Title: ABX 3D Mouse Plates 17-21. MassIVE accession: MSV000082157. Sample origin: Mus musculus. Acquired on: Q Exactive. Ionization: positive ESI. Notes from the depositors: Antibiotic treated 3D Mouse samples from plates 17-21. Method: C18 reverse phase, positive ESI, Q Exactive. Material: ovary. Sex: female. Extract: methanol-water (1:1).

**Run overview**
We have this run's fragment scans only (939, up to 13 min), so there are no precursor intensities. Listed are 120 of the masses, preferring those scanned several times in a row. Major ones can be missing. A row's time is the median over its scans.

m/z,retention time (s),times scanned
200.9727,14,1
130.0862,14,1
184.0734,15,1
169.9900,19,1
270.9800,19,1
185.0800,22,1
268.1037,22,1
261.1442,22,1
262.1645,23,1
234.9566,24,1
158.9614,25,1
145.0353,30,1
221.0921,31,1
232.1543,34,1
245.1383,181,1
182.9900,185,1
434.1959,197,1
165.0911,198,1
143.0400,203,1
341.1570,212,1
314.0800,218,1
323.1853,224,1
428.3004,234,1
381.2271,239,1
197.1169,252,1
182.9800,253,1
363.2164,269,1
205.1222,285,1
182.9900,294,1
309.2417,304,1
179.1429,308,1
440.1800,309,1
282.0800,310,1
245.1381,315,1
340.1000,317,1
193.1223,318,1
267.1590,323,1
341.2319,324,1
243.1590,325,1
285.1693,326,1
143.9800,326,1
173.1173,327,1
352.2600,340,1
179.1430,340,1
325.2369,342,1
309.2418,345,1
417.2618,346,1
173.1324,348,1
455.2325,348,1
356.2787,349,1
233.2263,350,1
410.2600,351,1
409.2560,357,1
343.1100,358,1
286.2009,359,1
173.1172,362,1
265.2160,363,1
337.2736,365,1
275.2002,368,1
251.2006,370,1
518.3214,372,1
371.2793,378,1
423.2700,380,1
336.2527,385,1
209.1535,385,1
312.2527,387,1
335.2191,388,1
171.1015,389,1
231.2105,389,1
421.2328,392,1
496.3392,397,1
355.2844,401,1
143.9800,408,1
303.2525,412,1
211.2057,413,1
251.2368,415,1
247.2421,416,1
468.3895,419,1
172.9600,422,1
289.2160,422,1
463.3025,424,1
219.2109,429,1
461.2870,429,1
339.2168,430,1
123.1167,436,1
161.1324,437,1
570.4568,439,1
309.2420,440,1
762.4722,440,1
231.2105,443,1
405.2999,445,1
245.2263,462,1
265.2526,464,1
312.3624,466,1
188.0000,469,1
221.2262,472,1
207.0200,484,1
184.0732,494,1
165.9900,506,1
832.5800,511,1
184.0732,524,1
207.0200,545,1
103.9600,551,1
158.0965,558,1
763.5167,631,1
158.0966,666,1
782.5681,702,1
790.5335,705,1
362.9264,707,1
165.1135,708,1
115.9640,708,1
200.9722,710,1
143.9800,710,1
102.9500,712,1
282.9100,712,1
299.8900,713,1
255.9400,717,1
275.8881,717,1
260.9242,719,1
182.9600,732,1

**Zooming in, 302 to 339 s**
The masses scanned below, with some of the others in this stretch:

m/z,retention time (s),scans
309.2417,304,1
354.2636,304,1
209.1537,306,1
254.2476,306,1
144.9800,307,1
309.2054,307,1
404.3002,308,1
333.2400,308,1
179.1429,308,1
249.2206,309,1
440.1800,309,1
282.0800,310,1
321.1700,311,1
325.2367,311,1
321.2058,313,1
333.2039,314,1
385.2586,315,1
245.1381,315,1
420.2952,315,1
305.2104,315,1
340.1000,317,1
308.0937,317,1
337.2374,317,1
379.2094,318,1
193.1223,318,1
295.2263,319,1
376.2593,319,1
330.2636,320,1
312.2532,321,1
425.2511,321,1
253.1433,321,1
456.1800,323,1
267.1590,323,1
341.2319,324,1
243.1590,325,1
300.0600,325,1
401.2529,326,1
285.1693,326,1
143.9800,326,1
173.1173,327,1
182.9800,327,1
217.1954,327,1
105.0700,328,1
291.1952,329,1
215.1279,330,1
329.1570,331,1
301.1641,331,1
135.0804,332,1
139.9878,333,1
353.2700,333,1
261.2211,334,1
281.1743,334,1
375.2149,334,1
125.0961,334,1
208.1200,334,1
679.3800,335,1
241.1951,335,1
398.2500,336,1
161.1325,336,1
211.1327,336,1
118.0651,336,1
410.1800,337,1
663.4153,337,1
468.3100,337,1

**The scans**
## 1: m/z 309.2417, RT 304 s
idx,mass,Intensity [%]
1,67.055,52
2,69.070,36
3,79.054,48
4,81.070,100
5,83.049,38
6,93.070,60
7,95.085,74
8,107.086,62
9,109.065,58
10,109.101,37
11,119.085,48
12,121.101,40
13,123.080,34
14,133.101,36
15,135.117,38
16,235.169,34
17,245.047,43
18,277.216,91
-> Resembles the [M+H]+ spectrum of FA 18:3;O (m/z 295.2268); the precursor differs by +CH2. Likely C19H32O3, observed as [M+H]+. Probably one more CH2 (methylated form or homolog); the site is not known. The formula is firmer than the structure.
Peak assignments: 67.055 C5H7+; 69.070 C5H9+; 79.054 C6H7+; 81.070 C6H9+; 83.049 C5H7O+; 93.070 C7H9+; 95.085 C7H11+; 107.086 C8H11+; 109.065 C7H9O+; 109.101 C8H13+; 119.085 C9H11+; 121.101 C9H13+; 123.080 C8H11O+; 133.101 C10H13+; 135.117 C10H15+; 277.216 C18H29O2+ loss of CH4O

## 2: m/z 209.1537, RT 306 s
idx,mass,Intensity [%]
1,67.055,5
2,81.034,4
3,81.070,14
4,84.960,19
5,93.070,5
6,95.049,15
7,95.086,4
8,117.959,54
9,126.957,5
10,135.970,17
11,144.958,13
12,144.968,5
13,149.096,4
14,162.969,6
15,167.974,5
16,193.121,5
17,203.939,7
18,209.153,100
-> Composition C13H21O2+; not identified further. This scan alone may not settle the call.

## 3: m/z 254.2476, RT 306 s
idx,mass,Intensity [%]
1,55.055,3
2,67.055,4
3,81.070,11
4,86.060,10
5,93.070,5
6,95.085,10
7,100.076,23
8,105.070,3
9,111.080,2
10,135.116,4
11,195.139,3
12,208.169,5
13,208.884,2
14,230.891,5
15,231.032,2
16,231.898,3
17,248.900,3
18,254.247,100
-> Ion C16H32NO+, likely [M+H]+ of C16H31NO; structure open.
Peak assignments: 55.055 C4H7+; 67.055 C5H7+; 81.070 C6H9+; 86.060 C4H8NO+; 93.070 C7H9+; 95.085 C7H11+; 100.076 C5H10NO+; 105.070 C8H9+; 111.080 C7H11O+; 135.116 C10H15+; 254.247 C16H32NO+ (precursor)

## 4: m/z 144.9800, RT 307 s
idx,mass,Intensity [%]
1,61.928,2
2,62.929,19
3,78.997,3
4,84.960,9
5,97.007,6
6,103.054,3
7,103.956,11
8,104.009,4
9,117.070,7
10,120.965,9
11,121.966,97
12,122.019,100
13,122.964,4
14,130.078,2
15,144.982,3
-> Likely inorganic or metal-containing ion.

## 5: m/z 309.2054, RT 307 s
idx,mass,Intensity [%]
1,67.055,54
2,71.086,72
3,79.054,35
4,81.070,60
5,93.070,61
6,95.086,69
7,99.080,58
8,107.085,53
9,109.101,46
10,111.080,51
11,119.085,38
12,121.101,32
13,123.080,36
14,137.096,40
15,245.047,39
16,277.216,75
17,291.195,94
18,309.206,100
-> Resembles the [M+H]+ spectrum of FA 18:3;O (m/z 295.2268); the precursor differs by +O -H2. Ion C18H29O4+, neutral C18H28O4. Reads as CH2 oxidized to a carbonyl. The formula is firmer than the structure.
Peak assignments: 67.055 C5H7+; 71.086 C5H11+; 79.054 C6H7+; 81.070 C6H9+; 93.070 C7H9+; 95.086 C7H11+; 99.080 C6H11O+; 107.085 C8H11+; 109.101 C8H13+; 111.080 C7H11O+; 119.085 C9H11+; 121.101 C9H13+; 123.080 C8H11O+; 137.096 C9H13O+; 291.195 C18H27O3+ loss of H2O; 309.206 C18H29O4+ (precursor)

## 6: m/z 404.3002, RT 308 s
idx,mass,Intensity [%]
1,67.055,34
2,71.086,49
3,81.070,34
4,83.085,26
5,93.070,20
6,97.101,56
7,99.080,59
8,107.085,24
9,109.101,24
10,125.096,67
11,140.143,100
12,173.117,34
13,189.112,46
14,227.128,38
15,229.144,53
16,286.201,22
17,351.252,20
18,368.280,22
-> Tentative composition C21H42NO6+.
Peak assignments: 67.055 C5H7+; 71.086 C5H11+; 81.070 C6H9+; 83.085 C6H11+; 93.070 C7H9+; 97.101 C7H13+; 99.080 C6H11O+; 107.085 C8H11+; 109.101 C8H13+; 125.096 C8H13O+; 140.143 C9H18N+; 173.117 C9H17O3+; 189.112 C9H17O4+; 229.144 C12H21O4+; 286.201 C15H28NO4+; 351.252 C21H35O4+ loss of 2 H2O + NH3; 368.280 C21H38NO4+ loss of 2 H2O

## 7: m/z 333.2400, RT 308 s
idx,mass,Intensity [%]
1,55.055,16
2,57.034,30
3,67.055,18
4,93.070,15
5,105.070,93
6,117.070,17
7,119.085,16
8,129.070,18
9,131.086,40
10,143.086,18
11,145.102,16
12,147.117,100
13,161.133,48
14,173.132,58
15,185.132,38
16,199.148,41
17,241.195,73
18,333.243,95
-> Tentative composition C21H33O3+.
Chance of each structure for C21H32O3 [M+H]+: 6% CCC(=O)OC1CCC2C3CCC4=C(CCC(O)C4)C3CCC12C; 4% 5beta-dihydrodeoxycorticosterone, CC12CCC(=O)CC1CCC1C2CCC2(C)C(C(=O)CO)CCC12; 90% other
Peak assignments: 55.055 C4H7+; 57.034 C3H5O+; 67.055 C5H7+; 93.070 C7H9+; 105.070 C8H9+; 117.070 C9H9+; 119.085 C9H11+; 129.070 C10H9+; 131.086 C10H11+; 143.086 C11H11+; 145.102 C11H13+; 147.117 C11H15+; 161.133 C12H17+; 173.132 C13H17+; 185.132 C14H17+; 199.148 C15H19+; 241.195 C18H25+ loss of C3H8O3; 333.243 C21H33O3+ (precursor)

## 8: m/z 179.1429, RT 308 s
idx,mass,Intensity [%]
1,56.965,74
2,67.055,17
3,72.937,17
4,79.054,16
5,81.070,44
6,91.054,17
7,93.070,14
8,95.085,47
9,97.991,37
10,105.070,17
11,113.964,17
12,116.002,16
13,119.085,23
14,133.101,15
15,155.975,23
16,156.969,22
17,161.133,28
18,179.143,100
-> Composition C12H19O+; not identified further.
Chance of each structure for C12H18O [M+H]+: 38% 2-cyclohexylidenecyclohexan-1-one, O=C1CCCCC1=C1CCCCC1; 5% dodeca-2,4,6-trienal, CCCCCC=CC=CC=CC=O; 57% other
Peak assignments: 67.055 C5H7+; 79.054 C6H7+; 81.070 C6H9+ loss of C6H10O; 91.054 C7H7+ loss of C5H12O; 93.070 C7H9+ loss of C5H10O; 95.085 C7H11+ loss of C5H8O; 105.070 C8H9+ loss of C4H10O; 119.085 C9H11+ loss of C3H8O; 133.101 C10H13+ loss of C2H6O; 161.133 C12H17+ loss of H2O; 179.143 C12H19O+ (precursor)

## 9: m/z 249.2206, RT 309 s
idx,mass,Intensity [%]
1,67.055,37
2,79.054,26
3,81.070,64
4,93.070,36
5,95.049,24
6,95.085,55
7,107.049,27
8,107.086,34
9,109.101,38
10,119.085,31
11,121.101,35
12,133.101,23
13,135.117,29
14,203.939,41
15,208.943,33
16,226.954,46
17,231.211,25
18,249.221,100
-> Composition C17H29O+; not identified further.
Peak assignments: 67.055 C5H7+; 79.054 C6H7+; 81.070 C6H9+; 93.070 C7H9+; 95.049 C6H7O+; 95.085 C7H11+; 107.049 C7H7O+; 107.086 C8H11+; 109.101 C8H13+; 119.085 C9H11+; 121.101 C9H13+; 133.101 C10H13+; 135.117 C10H15+; 231.211 C17H27+ loss of H2O; 249.221 C17H29O+ (precursor)

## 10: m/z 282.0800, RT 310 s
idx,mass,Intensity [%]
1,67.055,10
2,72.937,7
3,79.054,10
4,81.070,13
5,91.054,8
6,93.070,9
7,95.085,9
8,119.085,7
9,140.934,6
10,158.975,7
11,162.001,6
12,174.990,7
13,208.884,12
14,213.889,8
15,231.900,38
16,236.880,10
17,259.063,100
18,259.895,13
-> Low-mass fragments fit 119.085 C9H11+, 95.085 C7H11+, 93.070 C7H9+, 91.054 C7H7+, 81.070 C6H9+, 79.054 C6H7+, 67.055 C5H7+. No confident formula. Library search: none.

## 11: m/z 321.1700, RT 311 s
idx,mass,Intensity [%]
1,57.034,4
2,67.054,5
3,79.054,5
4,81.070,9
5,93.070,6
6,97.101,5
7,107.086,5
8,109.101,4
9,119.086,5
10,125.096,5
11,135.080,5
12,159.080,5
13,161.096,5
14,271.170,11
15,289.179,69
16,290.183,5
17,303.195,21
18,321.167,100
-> Low-mass fragments fit 135.080 C9H11O+, 125.096 C8H13O+, 119.086 C9H11+, 109.101 C8H13+, 107.086 C8H11+, 97.101 C7H13+, 93.070 C7H9+, 81.070 C6H9+, 79.054 C6H7+, 67.054 C5H7+, 57.034 C3H5O+. No confident formula. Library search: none.

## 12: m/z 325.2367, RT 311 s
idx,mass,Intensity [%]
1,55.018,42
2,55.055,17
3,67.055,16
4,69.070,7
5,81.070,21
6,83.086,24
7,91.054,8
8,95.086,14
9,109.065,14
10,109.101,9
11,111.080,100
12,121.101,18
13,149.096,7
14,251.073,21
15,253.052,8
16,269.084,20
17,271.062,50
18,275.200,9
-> Composition C19H33O4+; not identified further.
Peak assignments: 55.018 C3H3O+; 55.055 C4H7+; 67.055 C5H7+; 69.070 C5H9+; 81.070 C6H9+; 83.086 C6H11+; 91.054 C7H7+; 95.086 C7H11+; 109.065 C7H9O+; 109.101 C8H13+; 111.080 C7H11O+; 121.101 C9H13+; 149.096 C10H13O+; 275.200 C18H27O2+

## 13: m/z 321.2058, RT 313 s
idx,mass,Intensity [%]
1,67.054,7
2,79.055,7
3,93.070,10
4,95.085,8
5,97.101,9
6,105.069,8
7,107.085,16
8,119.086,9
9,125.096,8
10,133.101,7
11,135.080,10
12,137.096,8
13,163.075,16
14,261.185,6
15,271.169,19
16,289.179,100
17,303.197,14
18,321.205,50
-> Ion C19H29O4+, likely [M+H]+ of C19H28O4; structure open.
Chance of each structure for C19H28O4 [M+H]+: 25% CCC1=C(C=CC(=O)CCCCCCCC(=O)OC)CCC1=O; 75% other
Peak assignments: 67.054 C5H7+; 79.055 C6H7+; 93.070 C7H9+; 95.085 C7H11+; 97.101 C7H13+; 105.069 C8H9+; 107.085 C8H11+; 119.086 C9H11+; 125.096 C8H13O+; 133.101 C10H13+; 135.080 C9H11O+; 137.096 C9H13O+; 163.075 C10H11O2+; 261.185 C17H25O2+ loss of C2H4O2; 271.169 C18H23O2+; 289.179 C18H25O3+ loss of CH4O; 321.205 C19H29O4+ (precursor)

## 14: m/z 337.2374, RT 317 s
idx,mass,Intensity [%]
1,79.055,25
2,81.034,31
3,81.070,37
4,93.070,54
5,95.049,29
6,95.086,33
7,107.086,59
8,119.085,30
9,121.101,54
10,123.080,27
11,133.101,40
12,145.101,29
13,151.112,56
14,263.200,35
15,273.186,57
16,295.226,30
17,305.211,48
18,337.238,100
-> Composition C20H33O4+; not identified further.
Peak assignments: 79.055 C6H7+; 81.034 C5H5O+; 81.070 C6H9+; 93.070 C7H9+; 95.049 C6H7O+; 95.086 C7H11+; 107.086 C8H11+; 119.085 C9H11+; 121.101 C9H13+; 123.080 C8H11O+; 133.101 C10H13+; 145.101 C11H13+; 151.112 C10H15O+; 263.200 C17H27O2+ loss of C3H6O2; 295.226 C18H31O3+ loss of C2H2O; 305.211 C19H29O3+ loss of CH4O; 337.238 C20H33O4+ (precursor)

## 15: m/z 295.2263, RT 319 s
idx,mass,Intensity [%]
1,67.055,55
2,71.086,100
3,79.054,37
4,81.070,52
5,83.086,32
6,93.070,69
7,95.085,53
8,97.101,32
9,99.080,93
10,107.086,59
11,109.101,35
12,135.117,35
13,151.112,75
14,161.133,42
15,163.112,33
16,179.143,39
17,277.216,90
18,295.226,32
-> Composition C18H31O3+; not identified further.
Peak assignments: 67.055 C5H7+; 71.086 C5H11+; 79.054 C6H7+; 81.070 C6H9+; 83.086 C6H11+; 93.070 C7H9+; 95.085 C7H11+; 97.101 C7H13+; 99.080 C6H11O+; 107.086 C8H11+; 109.101 C8H13+; 135.117 C10H15+; 151.112 C10H15O+; 161.133 C12H17+; 163.112 C11H15O+; 179.143 C12H19O+; 277.216 C18H29O2+ loss of H2O; 295.226 C18H31O3+ (precursor)

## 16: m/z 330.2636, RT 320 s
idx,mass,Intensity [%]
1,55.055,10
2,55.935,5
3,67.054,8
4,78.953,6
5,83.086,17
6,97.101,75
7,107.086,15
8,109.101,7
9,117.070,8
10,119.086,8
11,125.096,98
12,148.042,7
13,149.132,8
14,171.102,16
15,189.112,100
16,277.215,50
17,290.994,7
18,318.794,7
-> Ion C18H36NO4+, likely [M+NH4]+ of C18H32O4; structure open. Class: Fatty Acyls.
Chance of each structure for C18H32O4 [M+NH4]+: 49% 9-[(Z)-non-2-enoxy]-9-oxononanoic acid, CCCCCCC=CCOC(=O)CCCCCCCC(=O)O; 51% other
Peak assignments: 55.055 C4H7+; 67.054 C5H7+; 83.086 C6H11+; 97.101 C7H13+; 107.086 C8H11+; 109.101 C8H13+; 117.070 C9H9+; 119.086 C9H11+; 125.096 C8H13O+; 149.132 C11H17+; 171.102 C9H15O3+; 189.112 C9H17O4+; 277.215 C18H29O2+ loss of 2 H2O + NH3

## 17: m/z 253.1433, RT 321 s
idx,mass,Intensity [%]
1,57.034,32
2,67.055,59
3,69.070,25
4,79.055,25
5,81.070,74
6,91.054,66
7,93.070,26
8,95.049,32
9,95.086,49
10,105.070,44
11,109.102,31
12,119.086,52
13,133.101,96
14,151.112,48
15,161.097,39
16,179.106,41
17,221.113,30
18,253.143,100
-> Composition C14H21O4+; not identified further.
Peak assignments: 57.034 C3H5O+; 67.055 C5H7+; 69.070 C5H9+; 79.055 C6H7+; 81.070 C6H9+; 91.054 C7H7+; 93.070 C7H9+; 95.049 C6H7O+; 95.086 C7H11+; 105.070 C8H9+; 109.102 C8H13+; 119.086 C9H11+; 133.101 C10H13+; 151.112 C10H15O+; 161.097 C11H13O+ loss of C3H8O3; 179.106 C11H15O2+ loss of C3H6O2; 253.143 C14H21O4+ (precursor)

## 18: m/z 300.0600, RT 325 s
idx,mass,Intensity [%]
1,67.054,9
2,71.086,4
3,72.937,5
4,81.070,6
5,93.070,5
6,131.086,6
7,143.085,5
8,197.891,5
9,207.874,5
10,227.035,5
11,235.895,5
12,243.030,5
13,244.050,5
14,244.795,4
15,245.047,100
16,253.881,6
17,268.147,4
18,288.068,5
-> Low-mass fragments fit 93.070 C7H9+, 81.070 C6H9+, 67.054 C5H7+. No confident formula. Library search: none.

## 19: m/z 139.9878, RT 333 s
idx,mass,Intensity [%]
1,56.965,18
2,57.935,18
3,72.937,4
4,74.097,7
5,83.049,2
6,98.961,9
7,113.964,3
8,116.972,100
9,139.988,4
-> Likely inorganic or metal-containing ion.

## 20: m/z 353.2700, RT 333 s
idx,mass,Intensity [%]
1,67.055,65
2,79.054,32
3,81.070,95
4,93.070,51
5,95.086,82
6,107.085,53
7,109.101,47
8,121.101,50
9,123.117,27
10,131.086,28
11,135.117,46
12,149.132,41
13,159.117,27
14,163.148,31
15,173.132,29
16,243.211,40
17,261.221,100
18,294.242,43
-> Tentatively the lipid MG 18:3 (C21H36O4, [M+H]+).
Peak assignments: 67.055 C5H7+; 79.054 C6H7+; 81.070 C6H9+; 93.070 C7H9+; 95.086 C7H11+; 107.085 C8H11+; 109.101 C8H13+; 121.101 C9H13+; 123.117 C9H15+; 131.086 C10H11+; 135.117 C10H15+; 149.132 C11H17+; 159.117 C12H15+; 163.148 C12H19+; 173.132 C13H17+; 243.211 C18H27+; 261.221 C18H29O+ loss of C3H8O3

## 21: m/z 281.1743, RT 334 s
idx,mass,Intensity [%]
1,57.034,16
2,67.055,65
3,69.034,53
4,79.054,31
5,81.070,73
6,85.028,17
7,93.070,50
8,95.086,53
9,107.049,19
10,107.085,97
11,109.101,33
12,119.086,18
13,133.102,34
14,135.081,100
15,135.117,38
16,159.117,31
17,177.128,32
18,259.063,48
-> Tentative composition C16H25O4+.
Chance of each structure for C16H24O4 [M+H]+: 12% CC1CCCC=CC2CC(O)CC2C(O)C=CC(=O)O1; 88% other
Peak assignments: 57.034 C3H5O+; 67.055 C5H7+; 69.034 C4H5O+; 79.054 C6H7+; 81.070 C6H9+; 85.028 C4H5O2+; 93.070 C7H9+; 95.086 C7H11+; 107.049 C7H7O+; 107.085 C8H11+; 109.101 C8H13+; 119.086 C9H11+; 133.102 C10H13+; 135.081 C9H11O+; 135.117 C10H15+; 159.117 C12H15+; 177.128 C12H17O+

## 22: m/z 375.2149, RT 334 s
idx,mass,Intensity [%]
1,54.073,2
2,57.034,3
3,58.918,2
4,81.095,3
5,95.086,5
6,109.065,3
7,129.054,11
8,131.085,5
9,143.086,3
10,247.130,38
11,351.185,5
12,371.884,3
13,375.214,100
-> Tentative composition C20H32NaO5+. This scan alone may not settle the call.
Peak assignments: 57.034 C3H5O+; 95.086 C7H11+; 109.065 C7H9O+; 129.054 C6H9O3+; 131.085 C10H11+; 143.086 C11H11+; 247.130 C13H20NaO3+; 375.214 C20H32NaO5+ (precursor)

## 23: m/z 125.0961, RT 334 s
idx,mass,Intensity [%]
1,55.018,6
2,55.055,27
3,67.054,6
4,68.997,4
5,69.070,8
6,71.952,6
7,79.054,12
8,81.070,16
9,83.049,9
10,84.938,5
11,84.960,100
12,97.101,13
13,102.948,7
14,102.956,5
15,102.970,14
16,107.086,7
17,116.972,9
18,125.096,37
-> Composition C8H13O+; not identified further. Much of the strong signal is not assigned to this ion.

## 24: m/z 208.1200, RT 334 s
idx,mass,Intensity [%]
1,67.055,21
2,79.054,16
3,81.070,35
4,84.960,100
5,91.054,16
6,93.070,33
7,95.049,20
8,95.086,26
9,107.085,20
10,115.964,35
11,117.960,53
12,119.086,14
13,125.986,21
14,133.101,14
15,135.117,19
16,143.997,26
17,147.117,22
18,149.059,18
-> Low-mass fragments fit 135.117 C10H15+, 133.101 C10H13+. No confident formula. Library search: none.

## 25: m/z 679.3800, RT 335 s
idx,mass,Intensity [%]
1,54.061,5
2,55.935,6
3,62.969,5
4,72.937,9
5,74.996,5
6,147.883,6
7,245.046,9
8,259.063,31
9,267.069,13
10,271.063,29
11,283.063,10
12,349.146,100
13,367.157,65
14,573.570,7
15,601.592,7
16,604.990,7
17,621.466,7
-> Candidate ion formulas, none certain: C35H55N2O11+, score 0.12. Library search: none.

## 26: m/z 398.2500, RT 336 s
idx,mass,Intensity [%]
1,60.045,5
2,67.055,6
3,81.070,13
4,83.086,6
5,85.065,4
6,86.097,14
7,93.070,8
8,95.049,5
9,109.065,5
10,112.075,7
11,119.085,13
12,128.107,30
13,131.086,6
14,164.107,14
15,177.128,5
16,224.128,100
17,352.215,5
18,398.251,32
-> Low-mass fragments fit 164.107 C10H14NO+, 131.086 C10H11+, 128.107 C7H14NO+, 119.085 C9H11+, 112.075 C6H10NO+, 109.065 C7H9O+, 93.070 C7H9+, 86.097 C5H12N+, 83.086 C6H11+, 81.070 C6H9+, 67.055 C5H7+, 60.045 C2H6NO+. No confident formula. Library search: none.

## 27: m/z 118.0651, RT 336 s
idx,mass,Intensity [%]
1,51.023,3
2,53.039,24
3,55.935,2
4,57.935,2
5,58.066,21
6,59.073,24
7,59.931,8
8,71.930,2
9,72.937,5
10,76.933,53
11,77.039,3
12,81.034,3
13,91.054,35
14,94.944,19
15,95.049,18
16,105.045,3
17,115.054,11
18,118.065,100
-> Composition C8H8N+; not identified further.

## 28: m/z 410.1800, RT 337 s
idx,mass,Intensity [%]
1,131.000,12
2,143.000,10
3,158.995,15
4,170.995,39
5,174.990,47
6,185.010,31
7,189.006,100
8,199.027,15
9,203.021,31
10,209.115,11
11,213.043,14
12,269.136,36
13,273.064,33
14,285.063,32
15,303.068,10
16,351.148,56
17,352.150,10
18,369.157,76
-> No confident formula. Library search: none.

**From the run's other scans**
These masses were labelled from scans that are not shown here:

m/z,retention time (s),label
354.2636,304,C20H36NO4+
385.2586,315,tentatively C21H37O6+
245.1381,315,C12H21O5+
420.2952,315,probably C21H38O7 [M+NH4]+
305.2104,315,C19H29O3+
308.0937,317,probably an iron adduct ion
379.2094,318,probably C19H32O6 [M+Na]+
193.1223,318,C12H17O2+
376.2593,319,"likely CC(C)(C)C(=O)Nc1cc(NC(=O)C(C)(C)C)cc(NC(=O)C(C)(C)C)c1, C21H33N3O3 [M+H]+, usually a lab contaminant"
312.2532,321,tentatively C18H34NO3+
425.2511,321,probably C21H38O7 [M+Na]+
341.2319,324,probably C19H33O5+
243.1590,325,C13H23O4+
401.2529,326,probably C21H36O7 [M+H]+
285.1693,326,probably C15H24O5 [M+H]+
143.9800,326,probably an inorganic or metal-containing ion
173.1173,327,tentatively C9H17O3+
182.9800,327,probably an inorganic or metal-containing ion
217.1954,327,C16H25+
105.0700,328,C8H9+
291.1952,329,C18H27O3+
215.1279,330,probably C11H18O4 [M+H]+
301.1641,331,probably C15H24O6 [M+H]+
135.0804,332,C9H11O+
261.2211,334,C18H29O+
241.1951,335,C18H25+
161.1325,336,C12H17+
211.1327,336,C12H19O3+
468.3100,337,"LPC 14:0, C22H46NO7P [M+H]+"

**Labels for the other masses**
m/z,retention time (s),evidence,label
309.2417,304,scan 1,probably C19H32O3 [M+H]+
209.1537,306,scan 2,probably C13H21O2+
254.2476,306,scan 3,probably C16H31NO [M+H]+
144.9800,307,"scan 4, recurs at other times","probably an inorganic or metal-containing ion (perhaps background, or a peak's tail)"
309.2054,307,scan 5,probably C18H28O4 [M+H]+
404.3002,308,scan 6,tentatively C21H42NO6+
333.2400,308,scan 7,tentatively C21H33O3+
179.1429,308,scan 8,C12H19O+
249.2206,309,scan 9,C17H29O+
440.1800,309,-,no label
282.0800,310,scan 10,no label
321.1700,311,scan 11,no label
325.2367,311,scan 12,C19H33O4+
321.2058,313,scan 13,probably C19H28O4 [M+H]+
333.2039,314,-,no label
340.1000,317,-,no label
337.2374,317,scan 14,C20H33O4+
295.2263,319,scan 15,C18H31O3+
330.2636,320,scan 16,probably C18H32O4 [M+NH4]+
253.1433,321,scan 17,C14H21O4+
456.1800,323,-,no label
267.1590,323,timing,probably [M+H-H2O]+ of the molecule that gives 285.1693 (C15H24O5)
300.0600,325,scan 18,no label
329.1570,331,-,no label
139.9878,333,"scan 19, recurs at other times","probably an inorganic or metal-containing ion (perhaps background, or a peak's tail)"
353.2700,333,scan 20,"tentatively MG 18:3, C21H36O4 [M+H]+"
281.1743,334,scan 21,tentatively C16H25O4+
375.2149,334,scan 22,tentatively C20H32NaO5+
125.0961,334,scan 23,probably C8H13O+ (the spectrum may be mixed)
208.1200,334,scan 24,no label
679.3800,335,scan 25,no label
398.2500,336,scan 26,no label
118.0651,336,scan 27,probably C8H8N+
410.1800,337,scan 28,no label
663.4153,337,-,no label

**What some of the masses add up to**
- At 326 s, 2 masses probably come from one molecule, C15H24O5: 285.1693 [M+H]+ and 267.1590 [M+H-H2O]+.